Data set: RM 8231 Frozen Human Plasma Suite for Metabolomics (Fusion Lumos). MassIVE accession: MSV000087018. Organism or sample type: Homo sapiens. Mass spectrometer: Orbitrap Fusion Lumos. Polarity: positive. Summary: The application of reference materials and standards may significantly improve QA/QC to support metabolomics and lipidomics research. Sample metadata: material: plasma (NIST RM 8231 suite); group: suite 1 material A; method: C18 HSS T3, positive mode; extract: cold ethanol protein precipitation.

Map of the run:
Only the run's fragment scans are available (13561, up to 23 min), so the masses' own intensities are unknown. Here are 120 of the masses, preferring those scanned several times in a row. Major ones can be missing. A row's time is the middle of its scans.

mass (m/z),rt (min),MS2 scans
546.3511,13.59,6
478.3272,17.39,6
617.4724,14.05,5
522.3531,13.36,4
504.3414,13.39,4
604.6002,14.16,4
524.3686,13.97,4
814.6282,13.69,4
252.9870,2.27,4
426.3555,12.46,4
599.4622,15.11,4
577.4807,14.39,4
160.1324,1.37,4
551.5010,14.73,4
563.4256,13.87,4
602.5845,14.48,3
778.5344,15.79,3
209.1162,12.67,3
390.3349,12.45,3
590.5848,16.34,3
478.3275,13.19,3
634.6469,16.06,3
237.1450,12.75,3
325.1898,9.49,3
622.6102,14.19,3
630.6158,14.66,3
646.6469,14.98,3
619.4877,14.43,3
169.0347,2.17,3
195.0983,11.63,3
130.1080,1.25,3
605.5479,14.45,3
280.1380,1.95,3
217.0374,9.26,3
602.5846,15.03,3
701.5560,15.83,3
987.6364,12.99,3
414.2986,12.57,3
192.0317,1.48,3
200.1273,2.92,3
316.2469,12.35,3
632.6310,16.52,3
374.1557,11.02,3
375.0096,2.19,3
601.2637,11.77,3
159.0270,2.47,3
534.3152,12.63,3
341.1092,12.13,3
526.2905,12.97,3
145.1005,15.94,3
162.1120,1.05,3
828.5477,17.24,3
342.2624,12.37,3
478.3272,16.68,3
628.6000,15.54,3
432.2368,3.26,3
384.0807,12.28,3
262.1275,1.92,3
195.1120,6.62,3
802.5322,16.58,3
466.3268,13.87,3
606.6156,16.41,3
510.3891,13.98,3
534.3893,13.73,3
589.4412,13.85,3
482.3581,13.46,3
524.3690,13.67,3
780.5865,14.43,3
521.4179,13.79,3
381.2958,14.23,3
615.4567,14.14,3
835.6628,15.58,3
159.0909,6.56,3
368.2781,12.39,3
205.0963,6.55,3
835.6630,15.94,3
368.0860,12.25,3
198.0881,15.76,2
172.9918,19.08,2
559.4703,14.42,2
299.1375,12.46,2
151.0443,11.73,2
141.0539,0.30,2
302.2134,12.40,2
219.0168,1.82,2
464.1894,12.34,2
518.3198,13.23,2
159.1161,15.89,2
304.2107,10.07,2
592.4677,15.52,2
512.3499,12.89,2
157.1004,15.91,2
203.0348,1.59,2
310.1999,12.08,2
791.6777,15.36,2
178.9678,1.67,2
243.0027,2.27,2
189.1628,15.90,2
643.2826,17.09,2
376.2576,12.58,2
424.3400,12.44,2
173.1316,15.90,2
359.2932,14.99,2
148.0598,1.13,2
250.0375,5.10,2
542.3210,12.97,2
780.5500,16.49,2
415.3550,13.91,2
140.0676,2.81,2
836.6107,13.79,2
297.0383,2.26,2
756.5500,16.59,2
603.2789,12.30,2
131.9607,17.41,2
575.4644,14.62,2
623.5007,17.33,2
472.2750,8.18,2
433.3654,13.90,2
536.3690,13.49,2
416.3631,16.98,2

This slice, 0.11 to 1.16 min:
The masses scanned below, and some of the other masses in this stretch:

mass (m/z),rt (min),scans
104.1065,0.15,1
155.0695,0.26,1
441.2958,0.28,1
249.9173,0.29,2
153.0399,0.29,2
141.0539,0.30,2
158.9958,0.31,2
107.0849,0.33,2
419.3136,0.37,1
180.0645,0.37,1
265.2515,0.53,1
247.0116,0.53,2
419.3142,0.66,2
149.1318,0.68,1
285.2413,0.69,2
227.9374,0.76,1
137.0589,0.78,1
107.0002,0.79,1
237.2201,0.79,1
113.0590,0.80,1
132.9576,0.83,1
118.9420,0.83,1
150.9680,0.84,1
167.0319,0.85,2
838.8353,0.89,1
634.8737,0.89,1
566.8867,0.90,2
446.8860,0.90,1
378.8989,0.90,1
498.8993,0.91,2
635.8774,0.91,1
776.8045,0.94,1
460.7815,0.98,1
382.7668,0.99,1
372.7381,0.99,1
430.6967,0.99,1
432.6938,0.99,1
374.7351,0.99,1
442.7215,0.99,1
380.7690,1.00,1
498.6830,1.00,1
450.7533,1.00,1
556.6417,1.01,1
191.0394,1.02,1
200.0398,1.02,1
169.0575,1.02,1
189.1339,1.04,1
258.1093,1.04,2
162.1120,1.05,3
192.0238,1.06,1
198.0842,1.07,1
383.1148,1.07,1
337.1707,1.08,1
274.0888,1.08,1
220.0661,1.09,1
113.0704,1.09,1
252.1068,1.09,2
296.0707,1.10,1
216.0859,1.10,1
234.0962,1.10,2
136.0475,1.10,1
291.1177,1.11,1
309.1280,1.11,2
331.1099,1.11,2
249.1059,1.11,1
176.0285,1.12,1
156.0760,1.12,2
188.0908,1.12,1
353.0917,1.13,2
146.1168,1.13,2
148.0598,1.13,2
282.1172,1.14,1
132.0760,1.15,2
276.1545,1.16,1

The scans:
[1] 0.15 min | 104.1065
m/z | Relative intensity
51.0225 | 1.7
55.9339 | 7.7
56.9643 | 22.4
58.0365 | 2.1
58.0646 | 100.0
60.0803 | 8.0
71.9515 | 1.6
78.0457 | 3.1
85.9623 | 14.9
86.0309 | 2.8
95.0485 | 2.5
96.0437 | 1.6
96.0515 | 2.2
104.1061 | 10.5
[M]+ of C5H14NO; best candidate, uncertain: Choline, C[N+](C)(C)CCO. This spectrum alone may not be enough to confirm it. (p = 0.65).
Chance of each structure for C5H14NO [M]+: Choline, C[N+](C)(C)CCO 65%; none of these 35%
Fragment ions: 58.0646: C3H8N+ (loss of C2H6O); 60.0803: C3H10N+ (loss of C2H4O); 104.1061: precursor

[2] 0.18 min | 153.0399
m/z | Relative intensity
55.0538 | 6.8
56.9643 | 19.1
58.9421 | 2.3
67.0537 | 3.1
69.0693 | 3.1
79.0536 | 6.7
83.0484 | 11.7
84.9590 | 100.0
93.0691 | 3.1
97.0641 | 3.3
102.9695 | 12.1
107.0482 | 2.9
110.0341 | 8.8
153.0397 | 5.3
Best ion formula, uncertain: C5H5N4O2+. This spectrum alone may not be enough to confirm it. Some main peaks are unassigned, so the spectrum may be mixed.

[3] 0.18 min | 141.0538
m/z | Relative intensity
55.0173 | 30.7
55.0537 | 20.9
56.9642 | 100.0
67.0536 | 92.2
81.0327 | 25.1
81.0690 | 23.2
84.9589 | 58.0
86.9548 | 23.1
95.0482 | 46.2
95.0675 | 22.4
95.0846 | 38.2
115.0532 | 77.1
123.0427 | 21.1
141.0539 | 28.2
Best ion formula, uncertain: C7H9O3+.

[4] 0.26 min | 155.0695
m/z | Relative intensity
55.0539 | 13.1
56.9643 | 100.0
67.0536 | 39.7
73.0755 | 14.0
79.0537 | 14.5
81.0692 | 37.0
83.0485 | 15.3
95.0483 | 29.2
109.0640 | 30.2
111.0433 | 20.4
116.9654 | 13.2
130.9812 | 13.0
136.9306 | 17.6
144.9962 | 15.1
Ion formula C8H11O3+; adduct and structure open. (p = 0.98).
Fragment ions: 55.0539: C4H7+ (loss of C4H4O3); 67.0536: C5H7+ (loss of C3H4O3); 79.0537: C6H7+ (loss of C2H4O3); 81.0692: C6H9+ (loss of C2H2O3); 83.0485: C5H7O+ (loss of C3H4O2); 95.0483: C6H7O+ (loss of C2H4O2); 109.0640: C7H9O+ (loss of CH2O2); 111.0433: C6H7O2+ (loss of C2H4O)

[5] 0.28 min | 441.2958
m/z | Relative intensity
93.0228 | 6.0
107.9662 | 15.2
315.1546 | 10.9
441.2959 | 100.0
Best ion formula, uncertain: C26H42NaO4+.

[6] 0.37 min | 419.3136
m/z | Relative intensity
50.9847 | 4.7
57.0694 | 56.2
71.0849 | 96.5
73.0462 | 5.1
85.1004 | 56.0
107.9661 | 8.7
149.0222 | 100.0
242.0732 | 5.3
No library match. Candidate ion formulas, none certain: C26H43O4+, score 0.85. Assuming C26H43O4+: peaks explained: 149.0222 C8H5O3+, 85.1004 C6H13+, 71.0849 C5H11+, 57.0694 C4H9+.

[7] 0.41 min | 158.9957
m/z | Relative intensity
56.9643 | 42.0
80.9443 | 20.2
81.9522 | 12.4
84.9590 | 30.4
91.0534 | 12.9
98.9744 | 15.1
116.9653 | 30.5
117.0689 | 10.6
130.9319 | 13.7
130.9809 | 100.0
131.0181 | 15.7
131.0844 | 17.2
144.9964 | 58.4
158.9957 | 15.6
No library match. No confident formula. Neutral losses: C2H4O2 to 98.9744.

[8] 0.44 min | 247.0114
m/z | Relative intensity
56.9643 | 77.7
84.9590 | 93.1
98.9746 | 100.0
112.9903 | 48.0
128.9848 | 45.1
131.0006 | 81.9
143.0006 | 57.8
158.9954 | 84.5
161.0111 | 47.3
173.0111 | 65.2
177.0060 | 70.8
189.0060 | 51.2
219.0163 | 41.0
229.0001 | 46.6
Probably not a sample metabolite as such: calcium adduct ion, CaC7H11O7+. (p = 0.58)

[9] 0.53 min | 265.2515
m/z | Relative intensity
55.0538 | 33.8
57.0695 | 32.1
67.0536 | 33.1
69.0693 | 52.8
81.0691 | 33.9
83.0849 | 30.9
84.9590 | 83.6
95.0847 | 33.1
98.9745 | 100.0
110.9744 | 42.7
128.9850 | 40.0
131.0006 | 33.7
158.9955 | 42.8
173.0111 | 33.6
Ion formula C18H33O+; adduct and structure open. Some main peaks are unassigned, so the spectrum may be mixed.

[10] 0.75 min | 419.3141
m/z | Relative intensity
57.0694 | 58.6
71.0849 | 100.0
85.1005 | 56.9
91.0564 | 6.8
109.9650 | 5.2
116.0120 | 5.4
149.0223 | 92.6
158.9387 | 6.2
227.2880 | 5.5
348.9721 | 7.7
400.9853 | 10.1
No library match. Candidate ion formulas, none certain: C26H43O4+, score 0.71. Top candidate: [M+H]+ of C26H42O4. Assuming C26H43O4+: assigned ions: 149.0223 C8H5O3+, 85.1005 C6H13+, 71.0849 C5H11+, 57.0694 C4H9+.

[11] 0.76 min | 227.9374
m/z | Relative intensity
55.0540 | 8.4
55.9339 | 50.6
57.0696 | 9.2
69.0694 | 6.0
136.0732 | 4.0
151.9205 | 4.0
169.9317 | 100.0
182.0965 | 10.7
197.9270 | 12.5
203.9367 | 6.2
Likely inorganic or metal-containing ion. (p = 0.80)

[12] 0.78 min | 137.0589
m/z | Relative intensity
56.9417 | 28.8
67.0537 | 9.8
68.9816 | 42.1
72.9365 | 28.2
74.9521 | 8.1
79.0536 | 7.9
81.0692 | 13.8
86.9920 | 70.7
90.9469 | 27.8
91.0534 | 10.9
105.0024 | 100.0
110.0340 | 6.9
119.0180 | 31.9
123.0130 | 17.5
Best ion formula, uncertain: C8H9O2+. Another ion of the same compound would help confirm this. Some main peaks are unassigned, so the spectrum may be mixed.

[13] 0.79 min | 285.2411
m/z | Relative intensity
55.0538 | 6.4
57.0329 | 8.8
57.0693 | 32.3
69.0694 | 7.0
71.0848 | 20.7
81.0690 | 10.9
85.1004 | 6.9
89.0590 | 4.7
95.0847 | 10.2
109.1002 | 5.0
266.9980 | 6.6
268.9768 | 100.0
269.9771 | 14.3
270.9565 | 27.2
Ion formula C17H33O3+; adduct and structure open.

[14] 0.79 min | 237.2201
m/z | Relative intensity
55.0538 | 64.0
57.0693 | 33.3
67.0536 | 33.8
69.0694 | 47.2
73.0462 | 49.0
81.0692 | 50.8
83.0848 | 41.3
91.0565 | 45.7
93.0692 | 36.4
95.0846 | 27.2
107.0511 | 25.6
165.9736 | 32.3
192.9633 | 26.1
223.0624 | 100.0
Ion formula C16H29O+; adduct and structure open. (p = 0.97).
Fragment ions: 55.0538: C4H7+ (loss of C12H22O); 57.0693: C4H9+ (loss of C12H20O); 67.0536: C5H7+ (loss of C11H22O); 69.0694: C5H9+ (loss of C11H20O); 81.0692: C6H9+ (loss of C10H20O); 83.0848: C6H11+ (loss of C10H18O); 93.0692: C7H9+ (loss of C9H20O); 95.0846: C7H11+ (loss of C9H18O)

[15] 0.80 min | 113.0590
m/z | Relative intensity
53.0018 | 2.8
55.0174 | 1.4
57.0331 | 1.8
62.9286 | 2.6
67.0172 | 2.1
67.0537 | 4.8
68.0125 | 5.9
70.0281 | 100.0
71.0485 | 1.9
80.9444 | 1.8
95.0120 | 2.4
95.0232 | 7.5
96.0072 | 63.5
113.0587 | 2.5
Likely formula C6H8O2 ([M+H]+, ion C6H9O2+). Some main peaks are unassigned, so the spectrum may be mixed.

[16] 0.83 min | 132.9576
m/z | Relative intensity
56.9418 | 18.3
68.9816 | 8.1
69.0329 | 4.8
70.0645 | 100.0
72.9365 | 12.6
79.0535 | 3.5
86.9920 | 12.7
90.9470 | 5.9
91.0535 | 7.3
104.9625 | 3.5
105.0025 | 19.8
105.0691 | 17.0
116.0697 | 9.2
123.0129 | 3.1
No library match. No confident formula. Neutral losses: C2H4O2 to 72.9365.

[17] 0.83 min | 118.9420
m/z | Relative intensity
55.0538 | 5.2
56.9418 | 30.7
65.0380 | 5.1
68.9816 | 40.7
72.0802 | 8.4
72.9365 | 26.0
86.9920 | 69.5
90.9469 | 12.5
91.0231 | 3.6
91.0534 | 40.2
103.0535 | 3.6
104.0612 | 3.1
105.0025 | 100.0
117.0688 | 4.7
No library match. No confident formula. Neutral losses: CO to 90.9469, CH2O2 to 72.9365.

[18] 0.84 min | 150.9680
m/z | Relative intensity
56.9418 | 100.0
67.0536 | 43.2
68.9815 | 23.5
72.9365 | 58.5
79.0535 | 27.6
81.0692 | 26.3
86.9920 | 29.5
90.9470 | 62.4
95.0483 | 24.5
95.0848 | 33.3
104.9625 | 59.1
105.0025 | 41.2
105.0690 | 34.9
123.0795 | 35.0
Probably not a sample metabolite as such: iron adduct ion, FeC2H7O4+. (p = 0.97)

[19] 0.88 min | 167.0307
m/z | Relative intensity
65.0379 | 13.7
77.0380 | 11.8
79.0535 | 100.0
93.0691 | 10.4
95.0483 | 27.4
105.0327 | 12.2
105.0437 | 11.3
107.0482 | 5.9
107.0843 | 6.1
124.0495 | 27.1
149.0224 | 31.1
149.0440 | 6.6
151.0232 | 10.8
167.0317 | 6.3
Best ion formula, uncertain: C6H8NaO4+. (p = 0.88).
Chance of each structure for C6H8O4 [M+Na]+: 1,1-Cyclobutanedicarboxylic acid, O=C(O)C1(C(=O)O)CCC1 6%; Dihydromuconic acid, O=C(O)CC=CCC(=O)O 6%; Allylmalonic acid, C=CCC(C(=O)O)C(=O)O 5%; 2-methylideneglutaric acid, C=C(CCC(=O)O)C(=O)O 3%; O=C(O)CC1CCC(=O)O1 3%; none of these 77%
Fragment ions: 65.0379: C5H5+ (loss of CH3NaO4); 167.0317: precursor

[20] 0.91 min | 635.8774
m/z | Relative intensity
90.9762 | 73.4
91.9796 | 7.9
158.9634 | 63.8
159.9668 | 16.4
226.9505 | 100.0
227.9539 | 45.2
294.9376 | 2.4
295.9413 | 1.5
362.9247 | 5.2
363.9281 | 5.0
Likely inorganic or metal-containing ion. (p = 0.80)

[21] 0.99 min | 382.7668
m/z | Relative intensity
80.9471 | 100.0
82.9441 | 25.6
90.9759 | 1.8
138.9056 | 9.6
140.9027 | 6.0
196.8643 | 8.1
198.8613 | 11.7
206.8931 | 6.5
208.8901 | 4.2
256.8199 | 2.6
Likely inorganic or metal-containing ion. (p = 0.80)

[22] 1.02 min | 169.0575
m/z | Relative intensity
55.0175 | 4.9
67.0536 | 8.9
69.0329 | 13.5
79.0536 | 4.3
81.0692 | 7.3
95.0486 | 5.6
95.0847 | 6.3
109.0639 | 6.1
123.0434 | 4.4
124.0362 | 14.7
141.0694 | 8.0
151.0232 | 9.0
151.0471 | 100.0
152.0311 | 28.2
Likely Glutamine, NC(=O)CCC(N)C(=O)O (C5H10N2O3, [M+Na]+). (p = 0.88).
Chance of each structure for C5H10N2O3 [M+Na]+: Glutamine, NC(=O)CCC(N)C(=O)O 88%; none of these 12%
Fragment ions: 55.0175: C3H3O+ (loss of C2H7N2NaO2); 67.0536: C5H7+ (loss of H3N2NaO3); 69.0329: C4H5O+ (loss of CH5N2NaO2); 124.0362: C4H7NNaO2+ (loss of CH3NO); 151.0471: C5H8N2NaO2+ (loss of H2O); 152.0311: C5H7NNaO3+ (loss of NH3)

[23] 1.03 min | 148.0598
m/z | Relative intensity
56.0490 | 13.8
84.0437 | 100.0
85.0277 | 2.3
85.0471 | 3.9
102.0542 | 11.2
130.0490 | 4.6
Neutral formula C5H9NO4 ([M+H]+); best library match glutamic acid, SMILES NC(CCC(=O)O)C(=O)O.
Fragment ions: 56.0490: C3H6N+ (loss of C2H4O4); 84.0437: C4H6NO+ (loss of CH2O2 + H2O); 85.0277: C4H5O2+ (loss of CH5NO2); 102.0542: C4H8NO2+ (loss of CH2O2); 130.0490: C5H8NO3+ (loss of H2O)

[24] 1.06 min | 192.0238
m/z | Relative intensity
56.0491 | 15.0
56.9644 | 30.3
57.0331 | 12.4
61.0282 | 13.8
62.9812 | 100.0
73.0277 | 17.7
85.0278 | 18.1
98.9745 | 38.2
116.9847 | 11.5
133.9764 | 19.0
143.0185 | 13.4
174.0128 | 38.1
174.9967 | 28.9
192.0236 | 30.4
Elutes with scan 23, and the two masses fit one molecule, C5H9NO4, as [M+H]+ there and [M+2Na-H]+ here. From this scan alone: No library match. No confident formula. Neutral losses: NH3 to 174.9967, H2O to 174.0128, C5H7NO3 to 62.9812.

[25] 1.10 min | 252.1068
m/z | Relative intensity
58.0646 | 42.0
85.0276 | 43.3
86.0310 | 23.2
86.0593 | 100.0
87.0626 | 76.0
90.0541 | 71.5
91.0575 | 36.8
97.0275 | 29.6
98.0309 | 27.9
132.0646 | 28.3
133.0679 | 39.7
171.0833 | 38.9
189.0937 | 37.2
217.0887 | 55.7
Best ion formula, uncertain: C9H18NO7+. (p = 0.70).
Chance of each structure for C9H17NO7 [M+H]+: CC(NC1OC(CO)C(O)C(O)C1O)C(=O)O 15%; none of these 85%
Fragment ions: 58.0646: C3H8N+ (loss of C6H10O7); 85.0276: C4H5O2+ (loss of C5H13NO5); 86.0593: C4H8NO+ (loss of C5H10O6); 90.0541: C3H8NO2+ (loss of C6H10O5); 97.0275: C5H5O2+; 132.0646: C5H10NO3+ (loss of C4H8O4)

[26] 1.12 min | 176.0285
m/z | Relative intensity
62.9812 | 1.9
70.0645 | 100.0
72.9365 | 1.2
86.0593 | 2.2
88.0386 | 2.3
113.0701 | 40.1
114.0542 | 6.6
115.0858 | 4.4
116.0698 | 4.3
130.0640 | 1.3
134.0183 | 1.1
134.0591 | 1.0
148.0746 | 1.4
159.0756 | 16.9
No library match. No confident formula.

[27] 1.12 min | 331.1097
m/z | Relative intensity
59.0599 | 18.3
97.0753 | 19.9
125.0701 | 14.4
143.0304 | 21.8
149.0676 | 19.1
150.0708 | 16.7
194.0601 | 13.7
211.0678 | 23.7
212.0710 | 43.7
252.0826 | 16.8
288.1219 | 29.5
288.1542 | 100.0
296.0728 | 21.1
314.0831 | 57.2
Likely formula C11H20N2O8 ([M+Na]+, ion C11H20N2NaO8+). (p = 0.89).
Chance of each structure for C11H20N2O8 [M+Na]+: CC(=O)NC1C(O)CC(N)(C(=O)O)OC1C(O)C(O)CO 35%; CC(=O)NC1C(N)CC(O)(C(=O)O)OC1C(O)C(O)CO 4%; none of these 61%
Fragment ions: 59.0599: C2H7N2+; 97.0753: C5H9N2+; 125.0701: C6H9N2O+; 143.0304: C4H8NaO4+ (loss of C7H12N2O4); 149.0676: C6H10N2NaO+ (loss of C5H10O7); 211.0678: C7H12N2NaO4+ (loss of C4H8O4); 252.0826: C10H15NNaO5+ (loss of CH5NO3); 314.0831: C11H17NNaO8+ (loss of NH3)

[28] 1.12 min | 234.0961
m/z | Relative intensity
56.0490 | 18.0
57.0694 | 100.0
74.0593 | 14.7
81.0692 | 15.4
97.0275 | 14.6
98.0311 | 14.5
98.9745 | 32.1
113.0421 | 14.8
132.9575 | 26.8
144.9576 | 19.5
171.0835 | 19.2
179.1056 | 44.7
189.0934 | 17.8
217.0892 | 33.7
Likely formula C9H15NO6 ([M+H]+, ion C9H16NO6+). (p = 0.78). Class: Carboxylic acids and derivatives. This scan alone may not settle the call.
Fragment ions: 56.0490: C3H6N+ (loss of C6H10O6); 57.0694: C4H9+ (loss of C5H7NO6); 74.0593: C3H8NO+ (loss of C6H8O5); 81.0692: C6H9+ (loss of C3H7NO6); 97.0275: C5H5O2+ (loss of C4H11NO4)

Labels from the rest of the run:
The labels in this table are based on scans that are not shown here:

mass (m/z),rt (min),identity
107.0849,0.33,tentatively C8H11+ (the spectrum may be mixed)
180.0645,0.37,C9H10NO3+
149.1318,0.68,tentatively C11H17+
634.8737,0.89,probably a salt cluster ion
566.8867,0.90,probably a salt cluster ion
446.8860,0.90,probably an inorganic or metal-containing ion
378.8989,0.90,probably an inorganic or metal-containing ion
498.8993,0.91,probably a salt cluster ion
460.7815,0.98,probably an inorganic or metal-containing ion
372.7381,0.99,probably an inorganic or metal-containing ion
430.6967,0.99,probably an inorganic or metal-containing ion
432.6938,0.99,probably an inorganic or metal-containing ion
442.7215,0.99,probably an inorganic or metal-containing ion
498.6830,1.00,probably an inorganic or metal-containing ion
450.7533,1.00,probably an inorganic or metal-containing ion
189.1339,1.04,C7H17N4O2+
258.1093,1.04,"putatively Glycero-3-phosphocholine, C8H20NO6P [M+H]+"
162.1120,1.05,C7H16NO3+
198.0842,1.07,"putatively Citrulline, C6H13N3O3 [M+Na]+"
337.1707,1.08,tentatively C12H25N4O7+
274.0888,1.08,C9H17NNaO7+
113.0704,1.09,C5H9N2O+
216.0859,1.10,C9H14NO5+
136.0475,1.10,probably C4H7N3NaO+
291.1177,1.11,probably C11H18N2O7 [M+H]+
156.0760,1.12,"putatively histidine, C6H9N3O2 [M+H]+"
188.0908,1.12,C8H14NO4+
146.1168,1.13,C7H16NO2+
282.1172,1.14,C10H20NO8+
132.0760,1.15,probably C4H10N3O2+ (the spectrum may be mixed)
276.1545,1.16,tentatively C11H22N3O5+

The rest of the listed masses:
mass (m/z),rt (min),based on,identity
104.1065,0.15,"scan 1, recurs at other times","tentatively Choline, C5H14NO [M]+ (perhaps background, or a peak's tail)"
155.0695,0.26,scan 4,C8H11O3+
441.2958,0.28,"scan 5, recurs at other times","tentatively C26H42NaO4+ (perhaps background, or a peak's tail)"
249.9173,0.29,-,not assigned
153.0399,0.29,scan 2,tentatively C5H5N4O2+ (the spectrum may be mixed)
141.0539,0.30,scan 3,tentatively C7H9O3+
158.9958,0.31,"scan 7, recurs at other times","not assigned (perhaps background, or a peak's tail)"
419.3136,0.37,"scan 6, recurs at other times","not assigned (perhaps background, or a peak's tail)"
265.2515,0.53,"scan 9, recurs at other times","probably C18H33O+ (the spectrum may be mixed) (perhaps background, or a peak's tail)"
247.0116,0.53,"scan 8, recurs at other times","probably a calcium adduct ion (perhaps background, or a peak's tail)"
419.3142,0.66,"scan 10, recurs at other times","not assigned (perhaps background, or a peak's tail)"
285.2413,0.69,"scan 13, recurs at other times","probably C17H33O3+ (perhaps background, or a peak's tail)"
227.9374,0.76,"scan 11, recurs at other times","probably an inorganic or metal-containing ion (perhaps background, or a peak's tail)"
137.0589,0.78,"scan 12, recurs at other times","tentatively C8H9O2+ (the spectrum may be mixed) (perhaps background, or a peak's tail)"
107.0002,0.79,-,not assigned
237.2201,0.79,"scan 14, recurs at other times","C16H29O+ (perhaps background, or a peak's tail)"
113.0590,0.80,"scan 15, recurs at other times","probably C6H8O2 [M+H]+ (the spectrum may be mixed) (perhaps background, or a peak's tail)"
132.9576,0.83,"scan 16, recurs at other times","not assigned (perhaps background, or a peak's tail)"
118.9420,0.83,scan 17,not assigned
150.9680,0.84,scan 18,probably an iron adduct ion
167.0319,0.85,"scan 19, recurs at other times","tentatively C6H8NaO4+ (perhaps background, or a peak's tail)"
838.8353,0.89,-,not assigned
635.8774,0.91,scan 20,probably an inorganic or metal-containing ion
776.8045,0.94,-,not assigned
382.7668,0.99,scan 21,probably an inorganic or metal-containing ion
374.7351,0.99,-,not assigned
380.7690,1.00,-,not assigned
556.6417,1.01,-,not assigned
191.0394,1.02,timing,probably [M+2Na-H]+ of the molecule that gives 169.0575 (likely Glutamine)
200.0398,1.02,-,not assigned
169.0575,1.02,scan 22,"likely Glutamine, C5H10N2O3 [M+Na]+"
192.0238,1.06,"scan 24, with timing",probably [M+2Na-H]+ of the molecule that gives 148.0598 (putatively glutamic acid)
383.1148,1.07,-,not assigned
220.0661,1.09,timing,probably [M+2Na-H]+ of the molecule that gives 198.0842 (putatively Citrulline)
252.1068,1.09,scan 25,tentatively C9H18NO7+
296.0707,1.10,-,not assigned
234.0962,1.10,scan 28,probably C9H15NO6 [M+H]+
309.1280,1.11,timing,probably [M+H]+ of the molecule that gives 331.1099 (C11H20N2O8)
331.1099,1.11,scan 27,probably C11H20N2O8 [M+Na]+
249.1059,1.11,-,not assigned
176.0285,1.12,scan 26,not assigned
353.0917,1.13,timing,probably [M+2Na-H]+ of the molecule that gives 331.1099 (C11H20N2O8)
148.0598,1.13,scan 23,"putatively glutamic acid, C5H9NO4 [M+H]+"

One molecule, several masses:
- At 1.02 min, 2 masses probably come from one molecule, likely Glutamine (C5H10N2O3): 169.0575 [M+Na]+ and 191.0394 [M+2Na-H]+.
- At 1.07 min, 2 masses probably come from one molecule, putatively Citrulline (C6H13N3O3): 198.0842 [M+Na]+ and 220.0661 [M+2Na-H]+.
- At 1.11 min, 3 masses probably come from one molecule, C11H20N2O8: 331.1099 [M+Na]+, 309.1280 [M+H]+ and 353.0917 [M+2Na-H]+.
- At 1.13 min, 2 masses probably come from one molecule, putatively glutamic acid (C5H9NO4): 148.0598 [M+H]+ and 192.0238 [M+2Na-H]+.